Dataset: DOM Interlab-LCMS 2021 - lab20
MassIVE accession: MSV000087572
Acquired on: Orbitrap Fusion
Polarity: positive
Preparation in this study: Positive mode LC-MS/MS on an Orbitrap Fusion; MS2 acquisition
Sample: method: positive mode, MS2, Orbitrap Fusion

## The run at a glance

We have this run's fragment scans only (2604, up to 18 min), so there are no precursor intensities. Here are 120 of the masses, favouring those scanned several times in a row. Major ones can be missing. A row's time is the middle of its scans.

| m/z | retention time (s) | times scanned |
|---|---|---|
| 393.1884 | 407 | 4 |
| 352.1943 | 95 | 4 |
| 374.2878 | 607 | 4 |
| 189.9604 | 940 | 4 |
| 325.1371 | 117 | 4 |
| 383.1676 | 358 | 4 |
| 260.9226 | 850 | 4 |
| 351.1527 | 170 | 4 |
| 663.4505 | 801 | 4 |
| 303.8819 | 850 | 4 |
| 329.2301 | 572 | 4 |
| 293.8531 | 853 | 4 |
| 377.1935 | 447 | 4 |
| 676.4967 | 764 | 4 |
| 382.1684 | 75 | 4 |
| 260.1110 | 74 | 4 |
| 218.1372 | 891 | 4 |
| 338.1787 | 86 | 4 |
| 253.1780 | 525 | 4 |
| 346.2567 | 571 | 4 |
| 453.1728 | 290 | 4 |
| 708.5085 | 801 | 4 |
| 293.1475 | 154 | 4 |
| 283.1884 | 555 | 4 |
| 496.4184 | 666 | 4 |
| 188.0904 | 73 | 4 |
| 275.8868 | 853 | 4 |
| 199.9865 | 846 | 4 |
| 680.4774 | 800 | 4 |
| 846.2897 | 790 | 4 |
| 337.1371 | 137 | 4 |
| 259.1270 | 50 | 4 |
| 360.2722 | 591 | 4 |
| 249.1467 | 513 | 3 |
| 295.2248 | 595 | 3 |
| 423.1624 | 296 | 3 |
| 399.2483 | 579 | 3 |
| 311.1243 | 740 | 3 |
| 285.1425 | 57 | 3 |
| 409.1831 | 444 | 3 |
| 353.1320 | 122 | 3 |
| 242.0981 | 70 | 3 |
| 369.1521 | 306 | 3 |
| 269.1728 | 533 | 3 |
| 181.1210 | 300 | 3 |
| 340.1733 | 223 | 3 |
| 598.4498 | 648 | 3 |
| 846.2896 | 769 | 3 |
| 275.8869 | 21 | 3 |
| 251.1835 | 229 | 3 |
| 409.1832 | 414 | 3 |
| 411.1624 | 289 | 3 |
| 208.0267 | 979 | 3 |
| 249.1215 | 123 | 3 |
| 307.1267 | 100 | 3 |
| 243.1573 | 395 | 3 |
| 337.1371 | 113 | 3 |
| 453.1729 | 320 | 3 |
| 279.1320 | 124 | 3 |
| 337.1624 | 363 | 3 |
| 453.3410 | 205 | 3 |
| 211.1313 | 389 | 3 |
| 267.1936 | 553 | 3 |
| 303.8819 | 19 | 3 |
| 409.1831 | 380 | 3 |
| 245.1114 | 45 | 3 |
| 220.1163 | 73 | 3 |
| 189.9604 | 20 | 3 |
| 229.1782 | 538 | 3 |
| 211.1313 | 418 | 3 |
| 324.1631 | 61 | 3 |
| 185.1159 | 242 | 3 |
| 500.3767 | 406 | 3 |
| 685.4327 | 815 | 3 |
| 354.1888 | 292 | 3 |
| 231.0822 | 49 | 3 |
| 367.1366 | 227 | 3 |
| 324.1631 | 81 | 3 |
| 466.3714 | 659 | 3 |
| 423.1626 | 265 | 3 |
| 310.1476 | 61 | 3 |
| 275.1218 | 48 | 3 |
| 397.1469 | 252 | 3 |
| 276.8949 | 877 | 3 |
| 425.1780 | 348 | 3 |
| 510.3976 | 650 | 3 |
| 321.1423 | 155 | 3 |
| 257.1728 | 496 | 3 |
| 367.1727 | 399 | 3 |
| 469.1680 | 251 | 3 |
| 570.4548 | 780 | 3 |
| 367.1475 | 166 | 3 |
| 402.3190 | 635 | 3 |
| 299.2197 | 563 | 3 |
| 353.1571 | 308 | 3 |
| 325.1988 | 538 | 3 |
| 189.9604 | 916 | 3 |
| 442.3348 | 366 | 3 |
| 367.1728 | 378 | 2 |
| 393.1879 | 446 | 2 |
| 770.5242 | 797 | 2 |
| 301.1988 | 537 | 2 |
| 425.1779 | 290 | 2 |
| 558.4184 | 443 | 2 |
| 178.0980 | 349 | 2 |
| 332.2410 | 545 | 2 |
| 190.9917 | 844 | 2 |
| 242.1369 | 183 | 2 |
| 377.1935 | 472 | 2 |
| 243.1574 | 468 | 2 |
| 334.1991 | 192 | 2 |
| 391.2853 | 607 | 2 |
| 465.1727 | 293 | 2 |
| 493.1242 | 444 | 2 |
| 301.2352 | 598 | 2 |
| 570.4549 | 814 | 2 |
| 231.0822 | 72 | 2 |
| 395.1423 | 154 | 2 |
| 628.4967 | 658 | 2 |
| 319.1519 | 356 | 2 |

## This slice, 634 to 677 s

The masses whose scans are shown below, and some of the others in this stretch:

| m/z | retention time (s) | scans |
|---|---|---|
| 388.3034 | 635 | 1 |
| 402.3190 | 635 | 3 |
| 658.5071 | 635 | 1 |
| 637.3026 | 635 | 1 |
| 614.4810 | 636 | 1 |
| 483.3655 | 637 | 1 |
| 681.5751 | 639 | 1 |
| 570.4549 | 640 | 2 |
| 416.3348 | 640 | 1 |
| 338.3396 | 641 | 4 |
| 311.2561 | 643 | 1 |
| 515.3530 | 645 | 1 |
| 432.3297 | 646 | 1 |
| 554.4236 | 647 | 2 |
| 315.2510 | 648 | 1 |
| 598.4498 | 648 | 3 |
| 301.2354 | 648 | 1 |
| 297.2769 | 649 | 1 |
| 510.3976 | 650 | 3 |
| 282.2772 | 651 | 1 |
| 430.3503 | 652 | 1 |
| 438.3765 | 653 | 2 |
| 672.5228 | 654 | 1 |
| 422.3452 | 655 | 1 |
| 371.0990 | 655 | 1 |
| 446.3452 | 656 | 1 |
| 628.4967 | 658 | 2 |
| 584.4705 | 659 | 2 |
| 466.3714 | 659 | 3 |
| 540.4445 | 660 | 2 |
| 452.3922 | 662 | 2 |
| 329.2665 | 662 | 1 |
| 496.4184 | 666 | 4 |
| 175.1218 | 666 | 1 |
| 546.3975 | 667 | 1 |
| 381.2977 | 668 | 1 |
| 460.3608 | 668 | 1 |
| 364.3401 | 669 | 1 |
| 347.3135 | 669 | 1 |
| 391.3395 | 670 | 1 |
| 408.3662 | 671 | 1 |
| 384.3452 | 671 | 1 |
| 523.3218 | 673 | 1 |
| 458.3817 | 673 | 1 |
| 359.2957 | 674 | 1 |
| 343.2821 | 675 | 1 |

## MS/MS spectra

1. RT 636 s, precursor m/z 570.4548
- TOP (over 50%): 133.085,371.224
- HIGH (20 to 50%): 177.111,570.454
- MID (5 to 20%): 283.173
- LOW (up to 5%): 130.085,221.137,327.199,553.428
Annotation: Ion C29H64NO9+, likely [M+NH4]+ of C29H60O9; structure open.
Ranked candidates for C29H60O9 [M+NH4]+:
CCCCCCCCCCCC(C)OCCOCCOCCOCCOCCOCCOCCOCCO (0.23)
CCCCCCCCCCCCCOCCOCCOCCOCCOCCOCCOCCOCCO (0.06)
CCCCCCC(CCCCCC)OCCOCCOCCOCCOCCOCCOCCOCCO (in silico) (0.03)
none of these (0.68)
Peaks:
570.454 C29H64NO9+ (precursor)
553.428 C29H61O9+ (loss of NH3)
371.224 C16H35O9+
327.199 C14H31O8+
283.173 C12H27O7+
221.137 C10H21O5+
177.111 C8H17O4+
133.085 C6H13O3+

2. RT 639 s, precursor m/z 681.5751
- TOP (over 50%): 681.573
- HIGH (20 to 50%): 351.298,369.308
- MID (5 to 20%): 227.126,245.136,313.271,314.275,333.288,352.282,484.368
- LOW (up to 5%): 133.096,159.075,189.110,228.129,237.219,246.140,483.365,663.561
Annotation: Small ions: 159.075 C6H11N2O3+, 133.096 C5H13N2O2+. Ranked ion formulas (unconfirmed): C40H77N2O6+, score 0.09. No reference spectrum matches.

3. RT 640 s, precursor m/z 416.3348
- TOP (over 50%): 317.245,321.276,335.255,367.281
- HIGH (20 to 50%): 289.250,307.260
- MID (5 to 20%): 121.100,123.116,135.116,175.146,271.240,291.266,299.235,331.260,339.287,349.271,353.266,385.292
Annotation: Ion C23H46NO5+, likely [M+NH4]+ of C23H42O5; structure open.
Peaks:
385.292 C22H41O5+ (loss of CH5N)
367.281 C22H39O4+
353.266 C21H37O4+
349.271 C22H37O3+
339.287 C21H39O3+ (loss of C2H7NO2)
335.255 C21H35O3+
331.260 C22H35O2+
321.276 C21H37O2+
317.245 C21H33O2+
307.260 C20H35O2+
299.235 C21H31O+
291.266 C20H35O+
289.250 C20H33O+
271.240 C20H31+
175.146 C13H19+
135.116 C10H15+
123.116 C9H15+
121.100 C9H13+

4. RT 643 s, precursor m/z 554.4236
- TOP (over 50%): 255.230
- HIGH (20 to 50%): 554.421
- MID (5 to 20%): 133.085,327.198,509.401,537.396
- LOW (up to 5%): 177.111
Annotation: Likely CCCCCCCCCCCCCC(=O)OCCOCCOCCOCCOCCOCCOCCO or a close isomer (C28H56O9, [M+NH4]+).
Peaks:
554.421 C28H60NO9+ (precursor)
537.396 C28H57O9+ (loss of NH3)
509.401 C27H57O8+ (loss of CH3NO)
327.198 C14H31O8+
255.230 C16H31O2+
177.111 C8H17O4+
133.085 C6H13O3+

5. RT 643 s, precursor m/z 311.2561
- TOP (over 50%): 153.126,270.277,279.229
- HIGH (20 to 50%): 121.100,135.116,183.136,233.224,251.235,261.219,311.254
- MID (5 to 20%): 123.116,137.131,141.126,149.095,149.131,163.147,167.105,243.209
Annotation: [M+H]+ of FA 18:2;O methyl ester, C19H34O3.
Peaks:
311.254 C19H35O3+ (precursor)
279.229 C18H31O2+ (loss of CH4O)
261.219 C18H29O+
251.235 C17H31O+ (loss of C2H4O2)
243.209 C18H27+
233.224 C17H29+ (loss of C2H6O3)
183.136 C11H19O2+
167.105 C10H15O2+
163.147 C12H19+
153.126 C10H17O+
149.131 C11H17+
149.095 C10H13O+
141.126 C9H17O+
137.131 C10H17+
135.116 C10H15+
123.116 C9H15+
121.100 C9H13+

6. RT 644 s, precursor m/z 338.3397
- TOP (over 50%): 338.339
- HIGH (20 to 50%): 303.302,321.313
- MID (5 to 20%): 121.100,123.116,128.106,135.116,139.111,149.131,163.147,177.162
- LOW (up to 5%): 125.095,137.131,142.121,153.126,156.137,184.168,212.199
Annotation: FA 22:1 amide, C22H43NO, [M+H]+ (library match).
Peaks:
338.339 C22H44NO+ (precursor)
321.313 C22H41O+ (loss of NH3)
303.302 C22H39+ (loss of H2O + NH3)
212.199 C13H26NO+
184.168 C11H22NO+
177.162 C13H21+
163.147 C12H19+
156.137 C9H18NO+
153.126 C10H17O+
149.131 C11H17+
142.121 C8H16NO+
139.111 C9H15O+
137.131 C10H17+
135.116 C10H15+
128.106 C7H14NO+
123.116 C9H15+
121.100 C9H13+

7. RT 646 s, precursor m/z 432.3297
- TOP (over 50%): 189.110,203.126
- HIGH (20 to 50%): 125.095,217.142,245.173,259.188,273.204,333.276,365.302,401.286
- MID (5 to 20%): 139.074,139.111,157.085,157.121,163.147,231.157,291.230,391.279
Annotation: Ion C23H46NO6+, likely [M+NH4]+ of C23H42O6; structure open.
Peaks:
401.286 C22H41O6+ (loss of CH5N)
333.276 C22H37O2+
273.204 C15H29O4+
259.188 C14H27O4+
245.173 C13H25O4+
231.157 C12H23O4+
217.142 C11H21O4+
203.126 C10H19O4+
189.110 C9H17O4+
163.147 C12H19+
157.121 C9H17O2+
157.085 C8H13O3+
139.111 C9H15O+
139.074 C8H11O2+
125.095 C8H13O+

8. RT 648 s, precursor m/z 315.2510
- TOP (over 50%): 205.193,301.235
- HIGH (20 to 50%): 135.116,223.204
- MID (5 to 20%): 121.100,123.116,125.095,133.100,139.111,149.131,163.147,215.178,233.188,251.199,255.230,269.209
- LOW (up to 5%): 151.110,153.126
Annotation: Ion C18H35O4+, likely [M+H]+ of C18H34O4; structure open.
Peaks:
301.235 C17H33O4+ (loss of CH2)
269.209 C16H29O3+ (loss of C2H6O)
255.230 C16H31O2+ (loss of C2H4O2)
251.199 C16H27O2+
233.188 C16H25O+
223.204 C15H27O+ (loss of C3H8O3)
215.178 C16H23+
205.193 C15H25+
163.147 C12H19+
153.126 C10H17O+
151.110 C10H15O+
149.131 C11H17+
139.111 C9H15O+
135.116 C10H15+
133.100 C10H13+
125.095 C8H13O+
123.116 C9H15+
121.100 C9H13+

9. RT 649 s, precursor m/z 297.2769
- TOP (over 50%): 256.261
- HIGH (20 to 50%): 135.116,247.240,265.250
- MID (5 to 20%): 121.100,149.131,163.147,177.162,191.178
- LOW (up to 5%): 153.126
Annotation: Composition C19H37O2+; not identified further.
Peaks:
265.250 C18H33O+ (loss of CH4O)
247.240 C18H31+
163.147 C12H19+
153.126 C10H17O+
149.131 C11H17+
135.116 C10H15+
121.100 C9H13+

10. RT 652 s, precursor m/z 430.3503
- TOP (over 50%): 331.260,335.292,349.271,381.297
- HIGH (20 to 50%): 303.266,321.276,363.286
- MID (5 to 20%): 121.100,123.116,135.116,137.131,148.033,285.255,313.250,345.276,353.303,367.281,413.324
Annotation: Ion C24H48NO5+, likely [M+NH4]+ of C24H44O5; structure open.
Peaks:
413.324 C24H45O5+ (loss of NH3)
381.297 C23H41O4+
367.281 C22H39O4+
363.286 C23H39O3+
353.303 C22H41O3+ (loss of C2H7NO2)
349.271 C22H37O3+
345.276 C23H37O2+
335.292 C22H39O2+
331.260 C22H35O2+
321.276 C21H37O2+
313.250 C22H33O+
303.266 C21H35O+
285.255 C21H33+
137.131 C10H17+
135.116 C10H15+
123.116 C9H15+
121.100 C9H13+

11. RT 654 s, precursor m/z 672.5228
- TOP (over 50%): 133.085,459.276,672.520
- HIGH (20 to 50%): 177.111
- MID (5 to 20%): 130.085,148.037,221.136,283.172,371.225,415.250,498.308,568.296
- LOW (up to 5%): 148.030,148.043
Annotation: Small ions: 133.085 C6H13O3+, 130.085 C6H12NO2+. Possible markers: 133.085 (polyethylene glycol unit). No formula scored well. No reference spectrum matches.

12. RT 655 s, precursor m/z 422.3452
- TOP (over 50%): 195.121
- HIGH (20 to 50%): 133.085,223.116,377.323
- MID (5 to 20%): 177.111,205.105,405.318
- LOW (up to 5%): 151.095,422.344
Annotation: Tentative composition C22H48NO6+.
Peaks:
422.344 C22H48NO6+ (precursor)
405.318 C22H45O6+ (loss of NH3)
377.323 C21H45O5+ (loss of CH3NO)
223.116 C9H19O6+
205.105 C9H17O5+
195.121 C8H19O5+
151.095 C6H15O4+

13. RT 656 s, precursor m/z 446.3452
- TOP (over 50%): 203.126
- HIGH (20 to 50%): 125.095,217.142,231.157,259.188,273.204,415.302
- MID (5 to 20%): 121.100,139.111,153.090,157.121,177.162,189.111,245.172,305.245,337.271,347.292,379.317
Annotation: Ion C24H48NO6+, likely [M+NH4]+ of C24H44O6; structure open.
Peaks:
415.302 C23H43O6+ (loss of CH5N)
347.292 C23H39O2+
337.271 C21H37O3+
273.204 C15H29O4+
259.188 C14H27O4+
245.172 C13H25O4+
231.157 C12H23O4+
217.142 C11H21O4+
203.126 C10H19O4+
189.111 C9H17O4+
177.162 C13H21+
157.121 C9H17O2+
153.090 C9H13O2+
139.111 C9H15O+
125.095 C8H13O+
121.100 C9H13+

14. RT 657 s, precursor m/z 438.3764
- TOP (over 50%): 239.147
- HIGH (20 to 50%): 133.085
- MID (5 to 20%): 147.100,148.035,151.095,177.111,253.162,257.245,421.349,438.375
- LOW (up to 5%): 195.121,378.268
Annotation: Ion C23H52NO6+, likely [M+NH4]+ of C23H48O6; structure open.
Ranked candidates for C23H48O6 [M+NH4]+:
2-[2-[2-[2-(2-tridecoxyethoxy)ethoxy]ethoxy]ethoxy]ethanol, CCCCCCCCCCCCCOCCOCCOCCOCCOCCO (0.16)
CCCCCCCCCCCC(C)OCCOCCOCCOCCOCCO (in silico) (0.12)
none of these (0.72)
Peaks:
438.375 C23H52NO6+ (precursor)
421.349 C23H49O6+ (loss of NH3)
253.162 C11H25O6+
239.147 C10H23O6+
195.121 C8H19O5+
151.095 C6H15O4+
147.100 C7H15O3+

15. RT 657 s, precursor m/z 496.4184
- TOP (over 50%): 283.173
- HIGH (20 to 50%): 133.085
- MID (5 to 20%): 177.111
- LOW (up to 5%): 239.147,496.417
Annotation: Ion C26H58NO7+, likely [M+NH4]+ of C26H54O7; structure open.
Ranked candidates for C26H54O7 [M+NH4]+:
3,6,9,12,15,18-Hexaoxadotriacontan-1-ol, CCCCCCCCCCCCCCOCCOCCOCCOCCOCCOCCO (0.43)
CCCCCCCCCCCCC(C)OCCOCCOCCOCCOCCOCCO (in silico) (0.07)
none of these (0.50)
Peaks:
496.417 C26H58NO7+ (precursor)
283.173 C12H27O7+
239.147 C10H23O6+

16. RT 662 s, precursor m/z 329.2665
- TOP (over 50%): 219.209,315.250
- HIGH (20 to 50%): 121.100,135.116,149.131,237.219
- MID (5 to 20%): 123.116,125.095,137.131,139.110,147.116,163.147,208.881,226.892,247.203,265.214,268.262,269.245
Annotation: Ion C19H37O4+, likely [M+H]+ of C19H36O4; structure open.
Peaks:
315.250 C18H35O4+ (loss of CH2)
269.245 C17H33O2+ (loss of C2H4O2)
265.214 C17H29O2+
247.203 C17H27O+
237.219 C16H29O+ (loss of C3H8O3)
219.209 C16H27+
163.147 C12H19+
149.131 C11H17+
147.116 C11H15+
139.110 C9H15O+
137.131 C10H17+
135.116 C10H15+
125.095 C8H13O+
123.116 C9H15+
121.100 C9H13+

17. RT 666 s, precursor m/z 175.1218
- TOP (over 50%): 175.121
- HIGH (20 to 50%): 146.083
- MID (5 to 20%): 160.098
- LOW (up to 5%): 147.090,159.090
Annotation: Ion C11H15N2+, likely [M+H]+ of C11H14N2; structure open.
Ranked candidates:
6-methyl-2-propyl-1H-benzimidazole, CCCc1nc2ccc(C)cc2[nH]1 as [M+H]+ (0.19)
1-ethyl-2,3-dimethylbenzimidazol-3-ium, CCn1c(C)[n+](C)c2ccccc21 as [M]+ (0.03)
none of these (0.78)
Peaks:
175.121 C11H15N2+ (precursor)
160.098 C10H12N2+•
159.090 C10H11N2+ (loss of CH4)
147.090 C9H11N2+ (loss of C2H4)
146.083 C9H10N2+•

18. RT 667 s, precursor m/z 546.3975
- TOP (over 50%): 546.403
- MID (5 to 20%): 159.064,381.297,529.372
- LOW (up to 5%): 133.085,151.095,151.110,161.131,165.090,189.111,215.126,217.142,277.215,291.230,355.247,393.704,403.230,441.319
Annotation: Small ions: 165.090 C10H13O2+, 161.131 C12H17+, 159.064 C7H11O4+, 151.110 C10H15O+, 151.095 C6H15O4+, 133.085 C6H13O3+. Possible markers: 133.085 (polyethylene glycol unit). No formula scored well. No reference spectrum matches.

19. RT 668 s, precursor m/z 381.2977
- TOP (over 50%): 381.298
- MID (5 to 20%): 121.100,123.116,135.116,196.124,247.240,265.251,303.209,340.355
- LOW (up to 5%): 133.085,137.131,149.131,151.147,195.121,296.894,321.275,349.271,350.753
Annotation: Tentative composition C23H41O4+.
Peaks:
381.298 C23H41O4+ (precursor)
349.271 C22H37O3+ (loss of CH4O)
321.275 C21H37O2+ (loss of C2H4O2)
265.251 C18H33O+
247.240 C18H31+
151.147 C11H19+
149.131 C11H17+
137.131 C10H17+
135.116 C10H15+
123.116 C9H15+
121.100 C9H13+

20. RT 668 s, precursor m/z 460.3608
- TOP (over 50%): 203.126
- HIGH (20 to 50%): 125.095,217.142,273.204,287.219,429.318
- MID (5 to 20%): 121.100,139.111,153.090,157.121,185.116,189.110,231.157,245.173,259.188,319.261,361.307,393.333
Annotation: Ion C25H50NO6+, likely [M+NH4]+ of C25H46O6; structure open.
Peaks:
429.318 C24H45O6+ (loss of CH5N)
361.307 C24H41O2+
287.219 C16H31O4+
273.204 C15H29O4+
259.188 C14H27O4+
245.173 C13H25O4+
231.157 C12H23O4+
217.142 C11H21O4+
203.126 C10H19O4+
189.110 C9H17O4+
185.116 C10H17O3+
157.121 C9H17O2+
153.090 C9H13O2+
139.111 C9H15O+
125.095 C8H13O+
121.100 C9H13+

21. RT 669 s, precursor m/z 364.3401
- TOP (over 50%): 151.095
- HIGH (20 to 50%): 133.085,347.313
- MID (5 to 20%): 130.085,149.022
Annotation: Ion C20H46NO4+, likely [M+NH4]+ of C20H42O4; structure open. Likely class: Organooxygen compounds.
Ranked candidates for C20H42O4 [M+NH4]+:
2-[2-(2-tetradecoxyethoxy)ethoxy]ethanol, CCCCCCCCCCCCCCOCCOCCOCCO (0.45)
CCC(C)CCCCCCCCCCOCCOCCOCCO (in silico) (0.03)
none of these (0.52)
Peaks:
347.313 C20H43O4+ (loss of NH3)
151.095 C6H15O4+

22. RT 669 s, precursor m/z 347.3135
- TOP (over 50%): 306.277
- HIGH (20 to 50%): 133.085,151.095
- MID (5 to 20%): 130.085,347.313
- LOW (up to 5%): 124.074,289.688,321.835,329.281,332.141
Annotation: Comes out with scan 21, and together they fit one molecule, C20H42O4, as [M+NH4]+ there and [M+H]+ here. So this ion is probably C20H43O4+.

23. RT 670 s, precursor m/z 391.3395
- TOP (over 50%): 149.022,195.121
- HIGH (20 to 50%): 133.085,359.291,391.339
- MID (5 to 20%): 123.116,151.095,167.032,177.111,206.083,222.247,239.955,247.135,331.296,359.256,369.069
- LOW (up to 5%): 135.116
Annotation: Ion C22H47O5+, likely [M+H]+ of C22H46O5; structure open.

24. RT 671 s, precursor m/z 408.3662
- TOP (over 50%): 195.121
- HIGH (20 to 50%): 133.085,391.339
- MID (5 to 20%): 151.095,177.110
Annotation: Appears at about the same time as scan 23, and together they fit one molecule, C22H46O5, as [M+H]+ there and [M+NH4]+ here. The ion is then C22H50NO5+.
Ranked candidates for C22H46O5 [M+NH4]+:
2-[2-[2-(2-tetradecoxyethoxy)ethoxy]ethoxy]ethanol, CCCCCCCCCCCCCCOCCOCCOCCOCCO (0.47)
CCCCCCCCCCC(C)CCOCCOCCOCCOCCO (in silico) (0.03)
none of these (0.50)
Peaks:
391.339 C22H47O5+ (loss of NH3)
195.121 C8H19O5+
151.095 C6H15O4+

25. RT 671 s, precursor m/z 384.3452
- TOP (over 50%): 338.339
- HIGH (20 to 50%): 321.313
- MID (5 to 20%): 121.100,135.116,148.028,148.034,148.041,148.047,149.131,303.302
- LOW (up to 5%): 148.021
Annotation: Tentative composition C23H46NO3+.
Peaks:
338.339 C22H44NO+ (loss of CH2O2)
321.313 C22H41O+ (loss of CH5NO2)
303.302 C22H39+
149.131 C11H17+
135.116 C10H15+
121.100 C9H13+

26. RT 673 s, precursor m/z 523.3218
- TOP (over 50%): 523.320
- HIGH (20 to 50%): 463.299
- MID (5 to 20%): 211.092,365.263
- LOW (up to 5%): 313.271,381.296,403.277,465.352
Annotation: Ion C27H48NaO8+, likely [M+Na]+ of C27H48O8; structure open.
Peaks:
523.320 C27H48NaO8+ (precursor)
463.299 C25H44NaO6+ (loss of C2H4O2)
403.277 C23H40NaO4+
381.296 C23H41O4+
365.263 C20H38NaO4+
313.271 C19H37O3+
211.092 C9H16NaO4+

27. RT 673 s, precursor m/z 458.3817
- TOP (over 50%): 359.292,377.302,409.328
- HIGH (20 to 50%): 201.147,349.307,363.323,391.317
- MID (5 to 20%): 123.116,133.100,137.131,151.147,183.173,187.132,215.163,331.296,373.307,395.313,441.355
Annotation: Ion C26H52NO5+, likely [M+NH4]+ of C26H48O5; structure open.
Peaks:
441.355 C26H49O5+ (loss of NH3)
409.328 C25H45O4+
395.313 C24H43O4+
391.317 C25H43O3+
377.302 C24H41O3+
373.307 C25H41O2+
363.323 C24H43O2+
359.292 C24H39O2+
349.307 C23H41O2+
331.296 C23H39O+
215.163 C12H23O3+
201.147 C11H21O3+
187.132 C10H19O3+
183.173 C12H23O+
151.147 C11H19+
137.131 C10H17+
133.100 C10H13+
123.116 C9H15+

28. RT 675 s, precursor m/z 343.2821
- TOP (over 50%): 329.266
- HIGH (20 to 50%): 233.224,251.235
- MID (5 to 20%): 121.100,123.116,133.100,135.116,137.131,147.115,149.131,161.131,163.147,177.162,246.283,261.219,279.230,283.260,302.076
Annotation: Ion C20H39O4+, likely [M+H]+ of C20H38O4; structure open.
Ranked candidates for C20H38O4 [M+H]+:
Dimethyl octadecanedioate, COC(=O)CCCCCCCCCCCCCCCCC(=O)OC (0.06)
none of these (0.94)
Peaks:
329.266 C19H37O4+ (loss of CH2)
283.260 C18H35O2+ (loss of C2H4O2)
279.230 C18H31O2+
261.219 C18H29O+
251.235 C17H31O+ (loss of C3H8O3)
233.224 C17H29+
177.162 C13H21+
163.147 C12H19+
161.131 C12H17+
149.131 C11H17+
147.115 C11H15+
137.131 C10H17+
135.116 C10H15+
133.100 C10H13+
123.116 C9H15+
121.100 C9H13+

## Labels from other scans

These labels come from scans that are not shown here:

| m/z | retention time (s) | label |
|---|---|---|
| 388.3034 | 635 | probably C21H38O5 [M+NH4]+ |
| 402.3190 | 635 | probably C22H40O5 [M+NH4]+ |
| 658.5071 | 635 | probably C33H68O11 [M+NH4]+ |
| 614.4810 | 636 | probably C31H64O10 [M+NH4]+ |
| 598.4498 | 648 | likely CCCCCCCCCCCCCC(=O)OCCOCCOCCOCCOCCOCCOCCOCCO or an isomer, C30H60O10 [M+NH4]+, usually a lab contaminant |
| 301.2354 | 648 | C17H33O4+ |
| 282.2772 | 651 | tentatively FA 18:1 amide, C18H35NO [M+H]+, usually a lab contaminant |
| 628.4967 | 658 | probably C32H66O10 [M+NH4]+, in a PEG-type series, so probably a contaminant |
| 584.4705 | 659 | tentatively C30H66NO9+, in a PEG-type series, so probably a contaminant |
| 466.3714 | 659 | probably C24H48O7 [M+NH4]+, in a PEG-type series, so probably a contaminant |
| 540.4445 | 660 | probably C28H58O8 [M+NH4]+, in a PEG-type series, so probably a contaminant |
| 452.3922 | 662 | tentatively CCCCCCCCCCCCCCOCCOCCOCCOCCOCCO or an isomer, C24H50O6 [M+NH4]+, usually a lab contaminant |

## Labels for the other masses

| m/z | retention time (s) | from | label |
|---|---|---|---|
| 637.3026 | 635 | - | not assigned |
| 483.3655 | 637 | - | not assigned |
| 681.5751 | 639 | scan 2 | not assigned |
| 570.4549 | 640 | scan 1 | probably C29H60O9 [M+NH4]+ |
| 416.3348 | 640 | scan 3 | probably C23H42O5 [M+NH4]+ |
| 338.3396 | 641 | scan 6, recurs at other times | putatively FA 22:1 amide, C22H43NO [M+H]+, usually a lab contaminant (perhaps background, or a peak's tail) |
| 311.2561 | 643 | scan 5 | FA 18:2;O methyl ester, C19H34O3 [M+H]+ |
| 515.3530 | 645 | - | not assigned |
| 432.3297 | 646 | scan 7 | probably C23H42O6 [M+NH4]+ |
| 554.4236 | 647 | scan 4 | likely CCCCCCCCCCCCCC(=O)OCCOCCOCCOCCOCCOCCOCCO or an isomer, C28H56O9 [M+NH4]+, usually a lab contaminant |
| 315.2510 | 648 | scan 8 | probably C18H34O4 [M+H]+ |
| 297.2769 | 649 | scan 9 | C19H37O2+ |
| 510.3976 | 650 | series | probably a PEG-type polymer or detergent, one of a series with steps of C2H4O |
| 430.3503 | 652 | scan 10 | probably C24H44O5 [M+NH4]+ |
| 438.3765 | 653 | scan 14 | probably C23H48O6 [M+NH4]+ |
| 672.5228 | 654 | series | probably a PEG-type polymer or detergent, one of a series with steps of C2H4O |
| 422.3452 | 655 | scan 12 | tentatively C22H48NO6+, in a PEG-type series, so probably a contaminant |
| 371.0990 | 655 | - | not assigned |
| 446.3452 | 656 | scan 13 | probably C24H44O6 [M+NH4]+ |
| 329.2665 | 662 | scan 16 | probably C19H36O4 [M+H]+ |
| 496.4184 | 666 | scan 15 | probably C26H54O7 [M+NH4]+, in a PEG-type series, so probably a contaminant |
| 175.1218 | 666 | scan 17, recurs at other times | probably C11H14N2 [M+H]+ (perhaps background, or a peak's tail) |
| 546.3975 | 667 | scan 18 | not assigned |
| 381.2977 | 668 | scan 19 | tentatively C23H41O4+ |
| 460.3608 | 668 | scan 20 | probably C25H46O6 [M+NH4]+ |
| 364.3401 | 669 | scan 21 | probably C20H42O4 [M+NH4]+, in a PEG-type series, so probably a contaminant |
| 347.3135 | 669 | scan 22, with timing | probably [M+H]+ of the molecule that gives 364.3401 (C20H42O4), in a PEG-type series, so probably a contaminant |
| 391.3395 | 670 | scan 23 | probably C22H46O5 [M+H]+ |
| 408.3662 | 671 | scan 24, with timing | probably [M+NH4]+ of the molecule that gives 391.3395 (C22H46O5) |
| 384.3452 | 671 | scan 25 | tentatively C23H46NO3+ |
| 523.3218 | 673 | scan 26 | probably C27H48O8 [M+Na]+ |
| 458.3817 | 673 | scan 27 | probably C26H48O5 [M+NH4]+ |
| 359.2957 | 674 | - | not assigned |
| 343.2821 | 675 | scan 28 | probably C20H38O4 [M+H]+ |

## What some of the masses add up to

- At 669 s, 2 masses probably come from one molecule, C20H42O4, in a PEG-type series, so probably a contaminant: 364.3401 [M+NH4]+ and 347.3135 [M+H]+.
- At 670 s, 2 masses probably come from one molecule, C22H46O5: 391.3395 [M+H]+ and 408.3662 [M+NH4]+.